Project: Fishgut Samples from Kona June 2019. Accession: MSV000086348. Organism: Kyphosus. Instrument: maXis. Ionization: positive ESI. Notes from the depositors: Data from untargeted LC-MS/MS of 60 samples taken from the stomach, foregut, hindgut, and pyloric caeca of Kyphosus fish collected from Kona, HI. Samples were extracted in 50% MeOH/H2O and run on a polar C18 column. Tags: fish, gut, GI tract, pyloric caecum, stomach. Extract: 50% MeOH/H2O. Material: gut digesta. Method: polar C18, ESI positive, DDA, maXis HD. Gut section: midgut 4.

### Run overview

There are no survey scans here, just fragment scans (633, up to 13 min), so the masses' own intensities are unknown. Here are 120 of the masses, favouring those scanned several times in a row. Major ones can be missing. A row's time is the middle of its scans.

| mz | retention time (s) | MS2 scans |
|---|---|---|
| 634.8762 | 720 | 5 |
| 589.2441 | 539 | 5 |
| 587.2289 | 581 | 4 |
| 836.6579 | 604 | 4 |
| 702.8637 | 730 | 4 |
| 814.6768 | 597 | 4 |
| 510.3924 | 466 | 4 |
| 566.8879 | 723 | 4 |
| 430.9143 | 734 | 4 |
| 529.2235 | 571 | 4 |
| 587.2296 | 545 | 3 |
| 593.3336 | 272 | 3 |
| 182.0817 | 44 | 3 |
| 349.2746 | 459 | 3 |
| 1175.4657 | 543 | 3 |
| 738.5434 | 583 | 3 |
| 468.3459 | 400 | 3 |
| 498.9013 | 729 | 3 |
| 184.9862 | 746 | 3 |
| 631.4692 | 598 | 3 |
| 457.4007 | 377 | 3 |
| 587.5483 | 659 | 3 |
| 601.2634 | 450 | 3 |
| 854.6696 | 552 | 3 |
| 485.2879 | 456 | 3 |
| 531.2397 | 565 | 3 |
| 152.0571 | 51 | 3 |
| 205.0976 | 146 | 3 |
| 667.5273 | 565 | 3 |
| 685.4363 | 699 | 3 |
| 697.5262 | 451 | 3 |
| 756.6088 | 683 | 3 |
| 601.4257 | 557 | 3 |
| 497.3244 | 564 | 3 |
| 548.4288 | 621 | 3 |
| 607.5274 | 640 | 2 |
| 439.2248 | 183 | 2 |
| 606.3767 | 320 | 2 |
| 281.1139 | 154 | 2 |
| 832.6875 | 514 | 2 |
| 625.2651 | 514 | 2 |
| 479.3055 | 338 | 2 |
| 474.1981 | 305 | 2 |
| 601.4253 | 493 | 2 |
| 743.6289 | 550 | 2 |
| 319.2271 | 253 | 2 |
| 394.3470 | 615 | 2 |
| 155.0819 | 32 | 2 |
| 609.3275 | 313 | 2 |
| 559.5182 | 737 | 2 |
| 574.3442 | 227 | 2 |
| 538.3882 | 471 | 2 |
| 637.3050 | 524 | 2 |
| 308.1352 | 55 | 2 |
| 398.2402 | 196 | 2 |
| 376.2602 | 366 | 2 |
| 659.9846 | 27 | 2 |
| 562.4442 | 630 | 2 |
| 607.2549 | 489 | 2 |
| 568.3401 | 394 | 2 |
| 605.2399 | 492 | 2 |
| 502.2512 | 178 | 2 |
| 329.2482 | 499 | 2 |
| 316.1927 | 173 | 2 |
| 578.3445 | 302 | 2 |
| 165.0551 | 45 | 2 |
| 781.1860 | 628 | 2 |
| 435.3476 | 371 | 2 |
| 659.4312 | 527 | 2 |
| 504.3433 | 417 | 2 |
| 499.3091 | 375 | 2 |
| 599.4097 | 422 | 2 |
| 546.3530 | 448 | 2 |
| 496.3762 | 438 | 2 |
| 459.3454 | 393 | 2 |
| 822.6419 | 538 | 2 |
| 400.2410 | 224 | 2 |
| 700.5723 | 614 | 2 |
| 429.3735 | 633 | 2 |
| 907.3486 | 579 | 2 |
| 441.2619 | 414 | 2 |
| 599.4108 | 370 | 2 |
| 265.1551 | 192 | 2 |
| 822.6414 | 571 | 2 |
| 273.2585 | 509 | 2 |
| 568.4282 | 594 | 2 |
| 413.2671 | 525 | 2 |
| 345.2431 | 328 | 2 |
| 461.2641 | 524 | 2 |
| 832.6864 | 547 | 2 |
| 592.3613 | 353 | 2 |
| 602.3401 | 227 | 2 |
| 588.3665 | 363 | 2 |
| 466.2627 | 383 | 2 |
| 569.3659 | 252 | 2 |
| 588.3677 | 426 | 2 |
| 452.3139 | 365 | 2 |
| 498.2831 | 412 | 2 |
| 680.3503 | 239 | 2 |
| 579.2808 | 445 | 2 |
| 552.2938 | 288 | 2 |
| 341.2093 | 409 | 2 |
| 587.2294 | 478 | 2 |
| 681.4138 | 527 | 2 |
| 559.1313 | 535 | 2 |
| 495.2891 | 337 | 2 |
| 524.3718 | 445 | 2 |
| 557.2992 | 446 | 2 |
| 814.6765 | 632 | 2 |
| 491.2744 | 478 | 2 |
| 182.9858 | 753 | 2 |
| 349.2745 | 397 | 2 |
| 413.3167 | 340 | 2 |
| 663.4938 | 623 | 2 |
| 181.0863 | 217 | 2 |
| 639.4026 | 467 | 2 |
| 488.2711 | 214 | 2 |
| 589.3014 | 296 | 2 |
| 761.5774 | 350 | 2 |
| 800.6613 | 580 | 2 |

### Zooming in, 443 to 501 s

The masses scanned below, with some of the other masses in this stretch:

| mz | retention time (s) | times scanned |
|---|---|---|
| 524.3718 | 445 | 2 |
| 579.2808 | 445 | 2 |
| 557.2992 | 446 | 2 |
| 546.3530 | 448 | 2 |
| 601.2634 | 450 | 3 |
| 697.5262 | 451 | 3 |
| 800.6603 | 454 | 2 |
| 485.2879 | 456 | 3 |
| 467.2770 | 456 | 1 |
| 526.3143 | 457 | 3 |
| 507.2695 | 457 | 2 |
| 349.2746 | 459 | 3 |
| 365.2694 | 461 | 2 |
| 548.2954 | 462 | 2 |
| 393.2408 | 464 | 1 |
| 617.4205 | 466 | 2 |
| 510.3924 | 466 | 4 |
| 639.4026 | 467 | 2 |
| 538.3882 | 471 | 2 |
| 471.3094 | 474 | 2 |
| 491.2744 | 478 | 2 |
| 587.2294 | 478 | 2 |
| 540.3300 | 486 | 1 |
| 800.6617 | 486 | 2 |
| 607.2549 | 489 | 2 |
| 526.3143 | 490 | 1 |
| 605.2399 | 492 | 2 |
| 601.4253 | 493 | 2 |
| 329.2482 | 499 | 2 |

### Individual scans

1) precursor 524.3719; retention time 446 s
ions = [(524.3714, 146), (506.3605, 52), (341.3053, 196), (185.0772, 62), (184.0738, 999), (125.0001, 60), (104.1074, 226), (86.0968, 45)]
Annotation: Lipid: LPC 18:0 (C26H54NO7P, [M+H]+).
Fragment ions: m/z 86.0968 C5H12N+; m/z 104.1074 C5H14NO+; m/z 125.0001 C2H6O4P+; m/z 184.0738 C5H15NO4P+; m/z 341.3053 C21H41O3+; m/z 506.3605 C26H53NO6P+ (loss of H2O); m/z 524.3714 C26H55NO7P+ (precursor)

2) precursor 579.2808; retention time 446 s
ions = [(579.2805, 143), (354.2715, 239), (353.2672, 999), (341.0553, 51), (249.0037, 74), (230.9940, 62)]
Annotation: Likely the lipid SQMG 16:0 (C25H48O11S, [M+Na]+).
Fragment ions: m/z 341.0553 C11H17O10S+; m/z 353.2672 C19H38NaO4+; m/z 579.2805 C25H48NaO11S+ (precursor)

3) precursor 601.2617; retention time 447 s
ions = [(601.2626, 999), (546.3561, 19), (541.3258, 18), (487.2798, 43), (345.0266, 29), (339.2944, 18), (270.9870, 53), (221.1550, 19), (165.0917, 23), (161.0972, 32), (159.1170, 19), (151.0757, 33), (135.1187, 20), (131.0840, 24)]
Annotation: Elutes with scan 2, and the two masses fit one molecule, C25H48O11S, as [M+Na]+ there and [M+2Na-H]+ here. Going by this scan only: Ion formula probably C30H42NaO11+. A better scan would help confirm this.

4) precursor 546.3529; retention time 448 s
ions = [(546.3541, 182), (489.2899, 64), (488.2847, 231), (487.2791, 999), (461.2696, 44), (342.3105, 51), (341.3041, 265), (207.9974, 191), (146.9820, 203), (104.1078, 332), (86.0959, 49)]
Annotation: Appears at about the same time as scan 1, and the two masses fit one molecule, C26H54NO7P, as [M+H]+ there and [M+Na]+ here. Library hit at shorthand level: LPC 18:0 | C26H54NO7P | [M+Na]+. The spectrum gives chain length, not branching or attachment site.
Fragment ions: m/z 86.0959 C5H12N+; m/z 104.1078 C5H14NO+; m/z 146.9820 C2H5NaO4P+; m/z 487.2791 C23H45NaO7P+ (loss of C3H9N); m/z 546.3541 C26H54NNaO7P+ (precursor)

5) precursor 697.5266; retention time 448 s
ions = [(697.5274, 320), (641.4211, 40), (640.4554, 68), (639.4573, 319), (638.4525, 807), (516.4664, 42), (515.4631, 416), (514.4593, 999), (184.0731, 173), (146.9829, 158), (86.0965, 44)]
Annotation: Lipid SM 32:1;O2 (C37H75N2O6P, [M+Na]+); chains and positions are not fixed.
Fragment ions: m/z 86.0965 C5H12N+; m/z 146.9829 C2H5NaO4P+; m/z 514.4593 C32H61NNaO2+; m/z 638.4525 C34H66NNaO6P+ (loss of C3H9N); m/z 697.5274 C37H75N2NaO6P+ (precursor)

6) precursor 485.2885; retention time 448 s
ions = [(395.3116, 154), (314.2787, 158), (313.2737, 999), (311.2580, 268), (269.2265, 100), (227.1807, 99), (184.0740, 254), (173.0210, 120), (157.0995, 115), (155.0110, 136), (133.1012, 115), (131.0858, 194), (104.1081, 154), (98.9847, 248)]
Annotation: Likely the lipid LPG 16:0 (C22H45O9P, [M+H]+).
Fragment ions: m/z 98.9847 H4O4P+; m/z 131.0858 C10H11+; m/z 133.1012 C10H13+; m/z 155.0110 C3H8O5P+; m/z 173.0210 C3H10O6P+; m/z 227.1807 C17H23+; m/z 269.2265 C20H29+; m/z 311.2580 C19H35O3+; m/z 313.2737 C19H37O3+

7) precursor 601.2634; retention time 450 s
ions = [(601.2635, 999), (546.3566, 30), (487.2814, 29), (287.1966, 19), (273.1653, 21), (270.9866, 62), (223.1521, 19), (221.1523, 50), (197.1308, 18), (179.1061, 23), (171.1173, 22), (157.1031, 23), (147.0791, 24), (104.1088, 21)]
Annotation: Appears at about the same time as scan 2, and the two masses fit one molecule, C25H48O11S, as [M+Na]+ there and [M+2Na-H]+ here. Going by this scan only: Composition C30H42NaO11+; not identified further.
Fragment ions: m/z 147.0791 C8H12NaO+; m/z 171.1173 C13H15+; m/z 221.1523 C12H22NaO2+; m/z 273.1653 C21H21+; m/z 601.2635 C30H42NaO11+ (precursor)

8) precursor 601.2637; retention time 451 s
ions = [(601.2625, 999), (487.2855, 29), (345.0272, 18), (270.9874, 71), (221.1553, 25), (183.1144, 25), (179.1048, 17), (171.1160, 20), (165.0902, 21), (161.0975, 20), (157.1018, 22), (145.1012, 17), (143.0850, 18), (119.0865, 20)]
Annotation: Elutes with scan 2, and the two masses fit one molecule, C25H48O11S, as [M+Na]+ there and [M+2Na-H]+ here. Going by this scan only: Ion formula probably C30H42NaO11+.
Fragment ions: m/z 119.0865 C9H11+; m/z 143.0850 C11H11+; m/z 145.1012 C11H13+; m/z 157.1018 C12H13+; m/z 161.0975 C11H13O+; m/z 179.1048 C9H16NaO2+; m/z 221.1553 C14H21O2+; m/z 601.2625 C30H42NaO11+ (precursor)
Possible structures for C30H42O11 [M+Na]+ (probability): CC(=O)OC1C2=C(C)CCC(C(OC(C)=O)C3C4(CO4)C(OC(C)=O)CC(OC(C)=O)C3(C)C1OC(C)=O)C2(C)C: 21%; CC(=O)OC1C2=C(C)CCC(C(OC(C)=O)C3C4(OC(C)=O)COC4CC(OC(C)=O)C3(C)C1OC(C)=O)C2(C)C: 12%; C=C1C(OC(C)=O)CC(OC(C)=O)C(C)(C)C=CC(C)C(=O)C2(OC(C)=O)CC(C)C(OC(C)=O)C2C1OC(C)=O: 7%; none of these: 60%

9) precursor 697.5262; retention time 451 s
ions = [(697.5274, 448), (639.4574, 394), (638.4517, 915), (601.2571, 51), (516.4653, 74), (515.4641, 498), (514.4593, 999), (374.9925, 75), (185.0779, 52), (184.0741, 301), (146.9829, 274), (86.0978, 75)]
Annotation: Likely formula C37H75N2O6P ([M+Na]+, ion C37H75N2NaO6P+).
Fragment ions: m/z 146.9829 C2H5NaO4P+; m/z 514.4593 C32H61NNaO2+; m/z 638.4517 C34H66NNaO6P+ (loss of C3H9N); m/z 697.5274 C37H75N2NaO6P+ (precursor)

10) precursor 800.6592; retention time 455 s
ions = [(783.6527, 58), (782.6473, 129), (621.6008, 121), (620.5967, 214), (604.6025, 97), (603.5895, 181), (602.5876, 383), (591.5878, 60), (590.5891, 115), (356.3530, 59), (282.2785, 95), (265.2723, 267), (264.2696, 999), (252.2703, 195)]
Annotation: Likely formula C46H89NO9 ([M+H]+, ion C46H90NO9+).
Fragment ions: m/z 252.2703 C17H34N+; m/z 264.2696 C18H34N+; m/z 356.3530 C22H46NO2+; m/z 590.5891 C39H76NO2+; m/z 591.5878 C43H75+; m/z 602.5876 C40H76NO2+; m/z 604.6025 C40H78NO2+; m/z 620.5967 C40H78NO3+; m/z 621.6008 C44H77O+

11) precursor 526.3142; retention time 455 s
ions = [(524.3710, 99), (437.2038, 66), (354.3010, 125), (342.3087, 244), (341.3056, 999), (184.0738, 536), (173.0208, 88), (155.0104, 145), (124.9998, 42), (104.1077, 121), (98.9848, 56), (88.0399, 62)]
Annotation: A weak lead: LPS 18:0, C24H48NO9P, [M+H]+.
Fragment ions: m/z 88.0399 C3H6NO2+; m/z 98.9848 H4O4P+; m/z 104.1077 C5H14NO+; m/z 124.9998 C2H6O4P+; m/z 155.0104 C3H8O5P+; m/z 173.0208 C3H10O6P+; m/z 184.0738 C5H15NO4P+; m/z 341.3056 C21H41O3+; m/z 354.3010 C21H40NO3+

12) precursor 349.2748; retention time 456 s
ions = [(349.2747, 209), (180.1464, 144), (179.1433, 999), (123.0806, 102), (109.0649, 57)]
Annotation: [M+H]+ of C22H36O3; a weak lead is 12,15-Epoxy-13,14-dimethyleicosa-10,12,14-trienoic acid, CCCCCc1oc(C=CCCCCCCCCC(=O)O)c(C)c1C or something close to it.
Fragment ions: m/z 109.0649 C7H9O+; m/z 123.0806 C8H11O+; m/z 179.1433 C12H19O+; m/z 349.2747 C22H37O3+ (precursor)

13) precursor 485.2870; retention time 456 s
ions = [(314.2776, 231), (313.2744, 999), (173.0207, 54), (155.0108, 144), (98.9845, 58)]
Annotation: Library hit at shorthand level: LPG 16:0 | C22H45O9P | [M+H]+.
Fragment ions: m/z 155.0108 C3H8O5P+; m/z 173.0207 C3H10O6P+; m/z 313.2744 C19H37O3+

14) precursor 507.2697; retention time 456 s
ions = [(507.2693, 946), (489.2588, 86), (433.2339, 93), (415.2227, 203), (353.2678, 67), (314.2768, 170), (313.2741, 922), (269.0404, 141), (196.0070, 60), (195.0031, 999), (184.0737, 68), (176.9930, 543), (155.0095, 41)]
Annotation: Comes out with scan 6, and the two masses fit one molecule, C22H45O9P, as [M+H]+ there and [M+Na]+ here. Lipid LPG 16:0 (C22H45O9P, [M+Na]+); chains and positions are not fixed.
Fragment ions: m/z 176.9930 C3H7NaO5P+; m/z 195.0031 C3H9NaO6P+; m/z 313.2741 C19H37O3+; m/z 353.2678 C19H38NaO4+; m/z 415.2227 C19H37NaO6P+ (loss of C3H8O3); m/z 433.2339 C19H39NaO7P+ (loss of C3H6O2); m/z 489.2588 C22H43NaO8P+ (loss of H2O); m/z 507.2693 C22H45NaO9P+ (precursor)

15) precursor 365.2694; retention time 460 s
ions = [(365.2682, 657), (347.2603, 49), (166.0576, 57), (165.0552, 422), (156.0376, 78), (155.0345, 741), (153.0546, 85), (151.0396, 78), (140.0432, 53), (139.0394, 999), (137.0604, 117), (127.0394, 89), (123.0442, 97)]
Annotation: Composition C22H37O4+; not identified further.
Fragment ions: m/z 123.0442 C7H7O2+; m/z 127.0394 C6H7O3+; m/z 137.0604 C8H9O2+; m/z 139.0394 C7H7O3+; m/z 151.0396 C8H7O3+; m/z 153.0546 C8H9O3+; m/z 155.0345 C7H7O4+; m/z 165.0552 C9H9O3+; m/z 347.2603 C22H35O3+ (loss of H2O); m/z 365.2682 C22H37O4+ (precursor)

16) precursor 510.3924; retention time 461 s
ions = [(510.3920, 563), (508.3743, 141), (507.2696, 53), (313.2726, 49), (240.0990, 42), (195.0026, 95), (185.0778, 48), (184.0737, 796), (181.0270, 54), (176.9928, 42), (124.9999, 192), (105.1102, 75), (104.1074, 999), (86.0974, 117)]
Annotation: C26H56NO6P, [M+H]+: LPC O-18:0 or an isomer (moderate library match).
Fragment ions: m/z 104.1074 C5H14NO+; m/z 124.9999 C2H6O4P+; m/z 181.0270 C5H10O5P+; m/z 184.0737 C5H15NO4P+; m/z 510.3920 C26H57NO6P+ (precursor)

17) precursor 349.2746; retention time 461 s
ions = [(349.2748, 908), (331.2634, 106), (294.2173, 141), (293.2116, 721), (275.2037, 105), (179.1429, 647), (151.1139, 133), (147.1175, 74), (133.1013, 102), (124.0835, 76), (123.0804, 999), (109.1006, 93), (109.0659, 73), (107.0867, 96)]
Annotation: Likely formula C22H36O3 ([M+H]+, ion C22H37O3+).
Fragment ions: m/z 107.0867 C8H11+; m/z 109.0659 C7H9O+; m/z 109.1006 C8H13+; m/z 123.0804 C8H11O+; m/z 133.1013 C10H13+; m/z 147.1175 C11H15+; m/z 179.1429 C12H19O+; m/z 293.2116 C18H29O3+ (loss of C4H8); m/z 331.2634 C22H35O2+ (loss of H2O); m/z 349.2748 C22H37O3+ (precursor)
Possible structures for C22H36O3 [M+H]+ (probability): CCCC=Cc1oc(CCCCCCCCCCC(=O)O)c(C)c1C: 24%; none of these: 76%

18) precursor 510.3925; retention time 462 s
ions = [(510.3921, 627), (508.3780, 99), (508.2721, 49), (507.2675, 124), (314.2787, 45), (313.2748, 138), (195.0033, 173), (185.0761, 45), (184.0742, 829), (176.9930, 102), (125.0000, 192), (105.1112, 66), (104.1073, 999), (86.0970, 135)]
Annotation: Likely the lipid LPC O-18:0 (C26H56NO6P, [M+H]+).
Fragment ions: m/z 86.0970 C5H12N+; m/z 104.1073 C5H14NO+; m/z 125.0000 C2H6O4P+; m/z 184.0742 C5H15NO4P+; m/z 313.2748 C19H37O3+; m/z 510.3921 C26H57NO6P+ (precursor)

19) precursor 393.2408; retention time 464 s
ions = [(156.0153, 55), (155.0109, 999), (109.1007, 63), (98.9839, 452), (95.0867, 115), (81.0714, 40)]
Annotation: Composition C19H38O6P+; not identified further.
Fragment ions: m/z 95.0867 C7H11+; m/z 98.9839 H4O4P+; m/z 109.1007 C8H13+; m/z 155.0109 C3H8O5P+

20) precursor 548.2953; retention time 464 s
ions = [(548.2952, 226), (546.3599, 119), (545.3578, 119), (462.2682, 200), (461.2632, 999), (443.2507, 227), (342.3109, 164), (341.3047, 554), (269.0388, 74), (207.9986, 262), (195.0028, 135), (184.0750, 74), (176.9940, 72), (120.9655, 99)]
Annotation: Comes out with scan 11, and together they fit one molecule, C24H48NO9P, as [M+H]+ there and [M+Na]+ here. That would make the ion C24H48NNaO9P+.

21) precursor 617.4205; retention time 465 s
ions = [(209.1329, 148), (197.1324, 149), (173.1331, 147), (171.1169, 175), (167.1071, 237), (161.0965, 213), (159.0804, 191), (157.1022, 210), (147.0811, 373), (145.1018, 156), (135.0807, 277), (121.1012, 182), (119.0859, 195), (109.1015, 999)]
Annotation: Likely formula C40H56O5 ([M+H]+, ion C40H57O5+).
Fragment ions: m/z 109.1015 C8H13+; m/z 119.0859 C9H11+; m/z 121.1012 C9H13+; m/z 135.0807 C9H11O+; m/z 145.1018 C11H13+; m/z 147.0811 C10H11O+; m/z 157.1022 C12H13+; m/z 159.0804 C11H11O+; m/z 161.0965 C11H13O+; m/z 167.1071 C10H15O2+; m/z 171.1169 C13H15+; m/z 173.1331 C13H17+; m/z 197.1324 C15H17+; m/z 209.1329 C16H17+
Possible structures for C40H56O5 [M+H]+ (probability): Fucoxanthinol, CC(C=C=C1C(C)(C)CC(O)CC1(C)O)=CC=CC(C)=CC=CC=C(C)C=CC=C(C)C(=O)CC12OC1(C)CC(O)CC2(C)C: 44%; Allenicmytiloxanthin, CC(C=C=C1C(C)(C)CC(O)CC1(C)O)=CC=CC(C)=CC=CC=C(C)C=CC=C(C)C(O)=CC(=O)C1(C)CC(O)CC1(C)C: 5%; CC(C=CC=C(C)C=CC12OC1(C)CC(O)CC2(C)C)=CC=CC=C(C)C=CC=C(C=C=C1C(C)(C)CC(O)CC1(C)O)CO: 5%; none of these: 46%

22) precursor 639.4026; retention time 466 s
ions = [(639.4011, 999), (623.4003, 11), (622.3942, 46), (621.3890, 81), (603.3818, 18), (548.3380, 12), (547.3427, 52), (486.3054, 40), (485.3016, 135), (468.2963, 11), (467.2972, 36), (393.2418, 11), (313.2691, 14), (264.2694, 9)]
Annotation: Elutes with scan 21, and the two masses fit one molecule, C40H56O5, as [M+H]+ there and [M+Na]+ here. That would make the ion C40H56NaO5+.

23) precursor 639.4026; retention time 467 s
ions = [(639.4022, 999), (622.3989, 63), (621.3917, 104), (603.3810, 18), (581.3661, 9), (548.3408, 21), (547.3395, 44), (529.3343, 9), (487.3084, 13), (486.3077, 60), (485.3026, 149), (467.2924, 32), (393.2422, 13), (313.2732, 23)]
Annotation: Elutes with scan 21, and the two masses fit one molecule, C40H56O5, as [M+H]+ there and [M+Na]+ here. So this ion is probably C40H56NaO5+.
Fragment ions: m/z 313.2732 C19H37O3+; m/z 467.2924 C31H40NaO2+; m/z 485.3026 C31H42NaO3+; m/z 529.3343 C35H45O4+; m/z 547.3395 C33H48NaO5+ (loss of C7H8); m/z 621.3917 C40H54NaO4+ (loss of H2O); m/z 622.3989 C40H55NaO4+•; m/z 639.4022 C40H56NaO5+ (precursor)
Possible structures for C40H56O5 [M+Na]+ (probability): Fucoxanthinol, CC(C=C=C1C(C)(C)CC(O)CC1(C)O)=CC=CC(C)=CC=CC=C(C)C=CC=C(C)C(=O)CC12OC1(C)CC(O)CC2(C)C: 29%; Allenicmytiloxanthin, CC(C=C=C1C(C)(C)CC(O)CC1(C)O)=CC=CC(C)=CC=CC=C(C)C=CC=C(C)C(O)=CC(=O)C1(C)CC(O)CC1(C)C: 3%; none of these: 68%

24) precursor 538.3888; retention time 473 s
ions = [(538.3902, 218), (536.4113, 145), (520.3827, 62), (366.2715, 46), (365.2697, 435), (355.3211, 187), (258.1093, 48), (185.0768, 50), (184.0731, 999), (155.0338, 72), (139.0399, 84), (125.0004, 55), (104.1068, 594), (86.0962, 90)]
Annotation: Fragments are those of a lysophosphatidylcholine. Mass fits LPC 19:0, C27H56NO7P, as [M+H]+. The spectrum gives chain length, not branching or attachment site.
Fragment ions: m/z 86.0962 C5H12N+; m/z 104.1068 C5H14NO+; m/z 125.0004 C2H6O4P+; m/z 139.0399 C7H7O3+; m/z 155.0338 C7H7O4+; m/z 184.0731 C5H15NO4P+; m/z 355.3211 C22H43O3+; m/z 538.3902 C27H57NO7P+ (precursor)

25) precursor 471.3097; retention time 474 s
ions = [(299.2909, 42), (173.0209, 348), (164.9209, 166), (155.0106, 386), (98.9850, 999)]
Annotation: A weak lead: LPG O-16:0, C22H47O8P, [M+H]+.
Fragment ions: m/z 98.9850 H4O4P+; m/z 155.0106 C3H8O5P+; m/z 173.0209 C3H10O6P+

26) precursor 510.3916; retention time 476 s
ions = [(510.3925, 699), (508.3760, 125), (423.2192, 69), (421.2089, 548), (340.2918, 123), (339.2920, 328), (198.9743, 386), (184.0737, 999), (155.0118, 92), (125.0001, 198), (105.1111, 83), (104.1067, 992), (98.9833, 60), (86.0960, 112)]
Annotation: A weak lead: LPC O-18:0, C26H56NO6P, [M+H]+.
Fragment ions: m/z 86.0960 C5H12N+; m/z 104.1067 C5H14NO+; m/z 125.0001 C2H6O4P+; m/z 184.0737 C5H15NO4P+; m/z 510.3925 C26H57NO6P+ (precursor)

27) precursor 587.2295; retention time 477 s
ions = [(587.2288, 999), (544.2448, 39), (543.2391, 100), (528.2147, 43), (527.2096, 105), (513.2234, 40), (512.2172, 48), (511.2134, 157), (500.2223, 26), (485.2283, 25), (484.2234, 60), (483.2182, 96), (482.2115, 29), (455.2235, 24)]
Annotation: Ion formula probably C35H31N4O5+. Another ion of the same compound would help confirm this.
Fragment ions: m/z 500.2223 C34H30NO3+ (loss of CHN3O2); m/z 511.2134 C33H27N4O2+ (loss of C2H4O3); m/z 527.2096 C33H27N4O3+ (loss of C2H4O2); m/z 543.2391 C34H31N4O3+ (loss of CO2); m/z 587.2288 C35H31N4O5+ (precursor)

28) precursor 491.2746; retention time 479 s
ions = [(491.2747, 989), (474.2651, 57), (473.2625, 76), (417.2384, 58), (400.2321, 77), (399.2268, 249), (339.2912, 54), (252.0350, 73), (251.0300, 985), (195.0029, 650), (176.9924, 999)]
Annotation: Likely the lipid LPG O-16:1 (C22H45O8P, [M+Na]+).
Fragment ions: m/z 176.9924 C3H7NaO5P+; m/z 195.0029 C3H9NaO6P+; m/z 251.0300 C6H13NaO7P+; m/z 339.2912 C21H39O3+; m/z 399.2268 C19H37NaO5P+ (loss of C3H8O3); m/z 417.2384 C19H39NaO6P+ (loss of C3H6O2); m/z 491.2747 C22H45NaO8P+ (precursor)

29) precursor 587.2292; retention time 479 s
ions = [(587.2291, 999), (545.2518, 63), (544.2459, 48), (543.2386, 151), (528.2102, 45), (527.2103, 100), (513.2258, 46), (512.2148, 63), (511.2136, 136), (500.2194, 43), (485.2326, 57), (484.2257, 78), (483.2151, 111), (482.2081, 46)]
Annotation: Ion formula probably C35H31N4O5+. Another ion of the same compound would help confirm this.

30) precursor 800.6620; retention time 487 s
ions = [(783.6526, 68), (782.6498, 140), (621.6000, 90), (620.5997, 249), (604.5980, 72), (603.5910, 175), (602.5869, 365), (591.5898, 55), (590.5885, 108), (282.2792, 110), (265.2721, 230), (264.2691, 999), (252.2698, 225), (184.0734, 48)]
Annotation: Likely formula C46H89NO9 ([M+H]+, ion C46H90NO9+).
Fragment ions: m/z 252.2698 C17H34N+; m/z 264.2691 C18H34N+; m/z 282.2792 C18H36NO+; m/z 590.5885 C39H76NO2+; m/z 591.5898 C43H75+; m/z 602.5869 C40H76NO2+; m/z 620.5997 C40H78NO3+; m/z 621.6000 C44H77O+; m/z 782.6498 C46H88NO8+ (loss of H2O)

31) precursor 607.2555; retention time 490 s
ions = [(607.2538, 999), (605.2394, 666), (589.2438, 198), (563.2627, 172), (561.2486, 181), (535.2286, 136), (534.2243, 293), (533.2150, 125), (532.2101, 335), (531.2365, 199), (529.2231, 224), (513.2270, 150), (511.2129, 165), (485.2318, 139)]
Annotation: Likely formula C35H34N4O6 ([M+H]+, ion C35H35N4O6+).

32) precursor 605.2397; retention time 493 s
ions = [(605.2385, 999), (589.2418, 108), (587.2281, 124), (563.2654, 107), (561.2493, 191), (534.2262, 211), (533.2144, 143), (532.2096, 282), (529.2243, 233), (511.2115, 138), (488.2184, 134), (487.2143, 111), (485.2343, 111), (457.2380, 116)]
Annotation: Likely formula C35H32N4O6 ([M+H]+, ion C35H33N4O6+).

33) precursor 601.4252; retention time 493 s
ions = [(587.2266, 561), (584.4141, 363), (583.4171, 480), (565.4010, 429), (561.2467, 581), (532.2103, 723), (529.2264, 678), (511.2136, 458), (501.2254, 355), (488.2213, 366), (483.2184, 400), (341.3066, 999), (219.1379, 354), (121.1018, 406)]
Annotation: Composition C40H57O4+; not identified further. A better scan would help confirm this. Some main peaks are unassigned, so the spectrum may be mixed.

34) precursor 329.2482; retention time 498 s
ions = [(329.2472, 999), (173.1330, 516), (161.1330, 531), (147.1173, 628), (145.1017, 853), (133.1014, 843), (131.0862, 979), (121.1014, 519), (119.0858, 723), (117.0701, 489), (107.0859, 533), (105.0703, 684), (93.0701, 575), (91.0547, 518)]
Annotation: Composition C22H33O2+; not identified further.
Fragment ions: m/z 91.0547 C7H7+; m/z 93.0701 C7H9+; m/z 105.0703 C8H9+; m/z 107.0859 C8H11+; m/z 117.0701 C9H9+; m/z 119.0858 C9H11+; m/z 121.1014 C9H13+; m/z 131.0862 C10H11+; m/z 133.1014 C10H13+; m/z 145.1017 C11H13+; m/z 147.1173 C11H15+; m/z 161.1330 C12H17+; m/z 173.1330 C13H17+; m/z 329.2472 C22H33O2+ (precursor)

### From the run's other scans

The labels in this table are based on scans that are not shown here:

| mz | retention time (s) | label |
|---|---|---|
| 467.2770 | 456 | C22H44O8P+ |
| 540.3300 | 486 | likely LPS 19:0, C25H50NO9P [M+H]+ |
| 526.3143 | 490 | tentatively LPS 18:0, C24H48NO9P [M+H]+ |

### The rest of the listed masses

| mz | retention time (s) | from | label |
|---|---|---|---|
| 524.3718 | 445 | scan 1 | LPC 18:0, C26H54NO7P [M+H]+ |
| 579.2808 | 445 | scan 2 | likely SQMG 16:0, C25H48O11S [M+Na]+ |
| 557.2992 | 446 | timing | probably [M+H]+ of the molecule that gives 579.2808 (likely SQMG 16:0) |
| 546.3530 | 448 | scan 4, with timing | probably [M+Na]+ of the molecule that gives 524.3718 (LPC 18:0) |
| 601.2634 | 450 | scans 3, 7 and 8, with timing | tentatively C30H42NaO11+, though it may just be [M+2Na-H]+ of the molecule that gives 579.2808 (likely SQMG 16:0) |
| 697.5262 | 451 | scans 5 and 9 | SM 32:1;O2, C37H75N2O6P [M+Na]+ |
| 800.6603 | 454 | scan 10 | probably C46H89NO9 [M+H]+ |
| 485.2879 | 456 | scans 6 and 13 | likely LPG 16:0, C22H45O9P [M+H]+ |
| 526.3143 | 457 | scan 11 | tentatively LPS 18:0, C24H48NO9P [M+H]+ |
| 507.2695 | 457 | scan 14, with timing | probably [M+Na]+ of the molecule that gives 485.2879 (likely LPG 16:0) |
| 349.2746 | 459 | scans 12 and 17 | tentatively 12,15-Epoxy-13,14-dimethyleicosa-10,12,14-trienoic acid or an isomer, C22H36O3 [M+H]+ |
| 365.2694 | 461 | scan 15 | C22H37O4+ |
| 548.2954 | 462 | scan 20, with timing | probably [M+Na]+ of the molecule that gives 526.3143 (tentatively LPS 18:0) |
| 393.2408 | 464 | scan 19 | C19H38O6P+ |
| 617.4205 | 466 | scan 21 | probably C40H56O5 [M+H]+ |
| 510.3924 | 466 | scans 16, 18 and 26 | likely LPC O-18:0, C26H56NO6P [M+H]+ |
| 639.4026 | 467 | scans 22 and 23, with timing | probably [M+Na]+ of the molecule that gives 617.4205 (C40H56O5) |
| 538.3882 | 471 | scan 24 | LPC 19:0, C27H56NO7P [M+H]+ |
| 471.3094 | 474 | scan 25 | tentatively LPG O-16:0, C22H47O8P [M+H]+ |
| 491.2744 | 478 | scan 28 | likely LPG O-16:1, C22H45O8P [M+Na]+ |
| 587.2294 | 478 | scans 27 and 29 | tentatively C35H31N4O5+ |
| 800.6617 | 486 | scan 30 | probably C46H89NO9 [M+H]+ |
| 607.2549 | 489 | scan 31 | probably C35H34N4O6 [M+H]+ |
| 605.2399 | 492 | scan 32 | probably C35H32N4O6 [M+H]+ |
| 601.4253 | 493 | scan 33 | probably C40H57O4+ (the spectrum may be mixed) |
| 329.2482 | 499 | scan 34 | C22H33O2+ |

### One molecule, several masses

- At 445 s, 2 masses probably come from one molecule, LPC 18:0 (C26H54NO7P): 524.3718 [M+H]+ and 546.3530 [M+Na]+.
- At 445 s, 2 masses probably come from one molecule, likely SQMG 16:0 (C25H48O11S): 579.2808 [M+Na]+ and 557.2992 [M+H]+.
- At 456 s, 2 masses probably come from one molecule, likely LPG 16:0 (C22H45O9P): 485.2879 [M+H]+ and 507.2695 [M+Na]+.
- At 457 s, 2 masses probably come from one molecule, tentatively LPS 18:0 (C24H48NO9P): 526.3143 [M+H]+ and 548.2954 [M+Na]+.
- At 466 s, 2 masses probably come from one molecule, C40H56O5: 617.4205 [M+H]+ and 639.4026 [M+Na]+.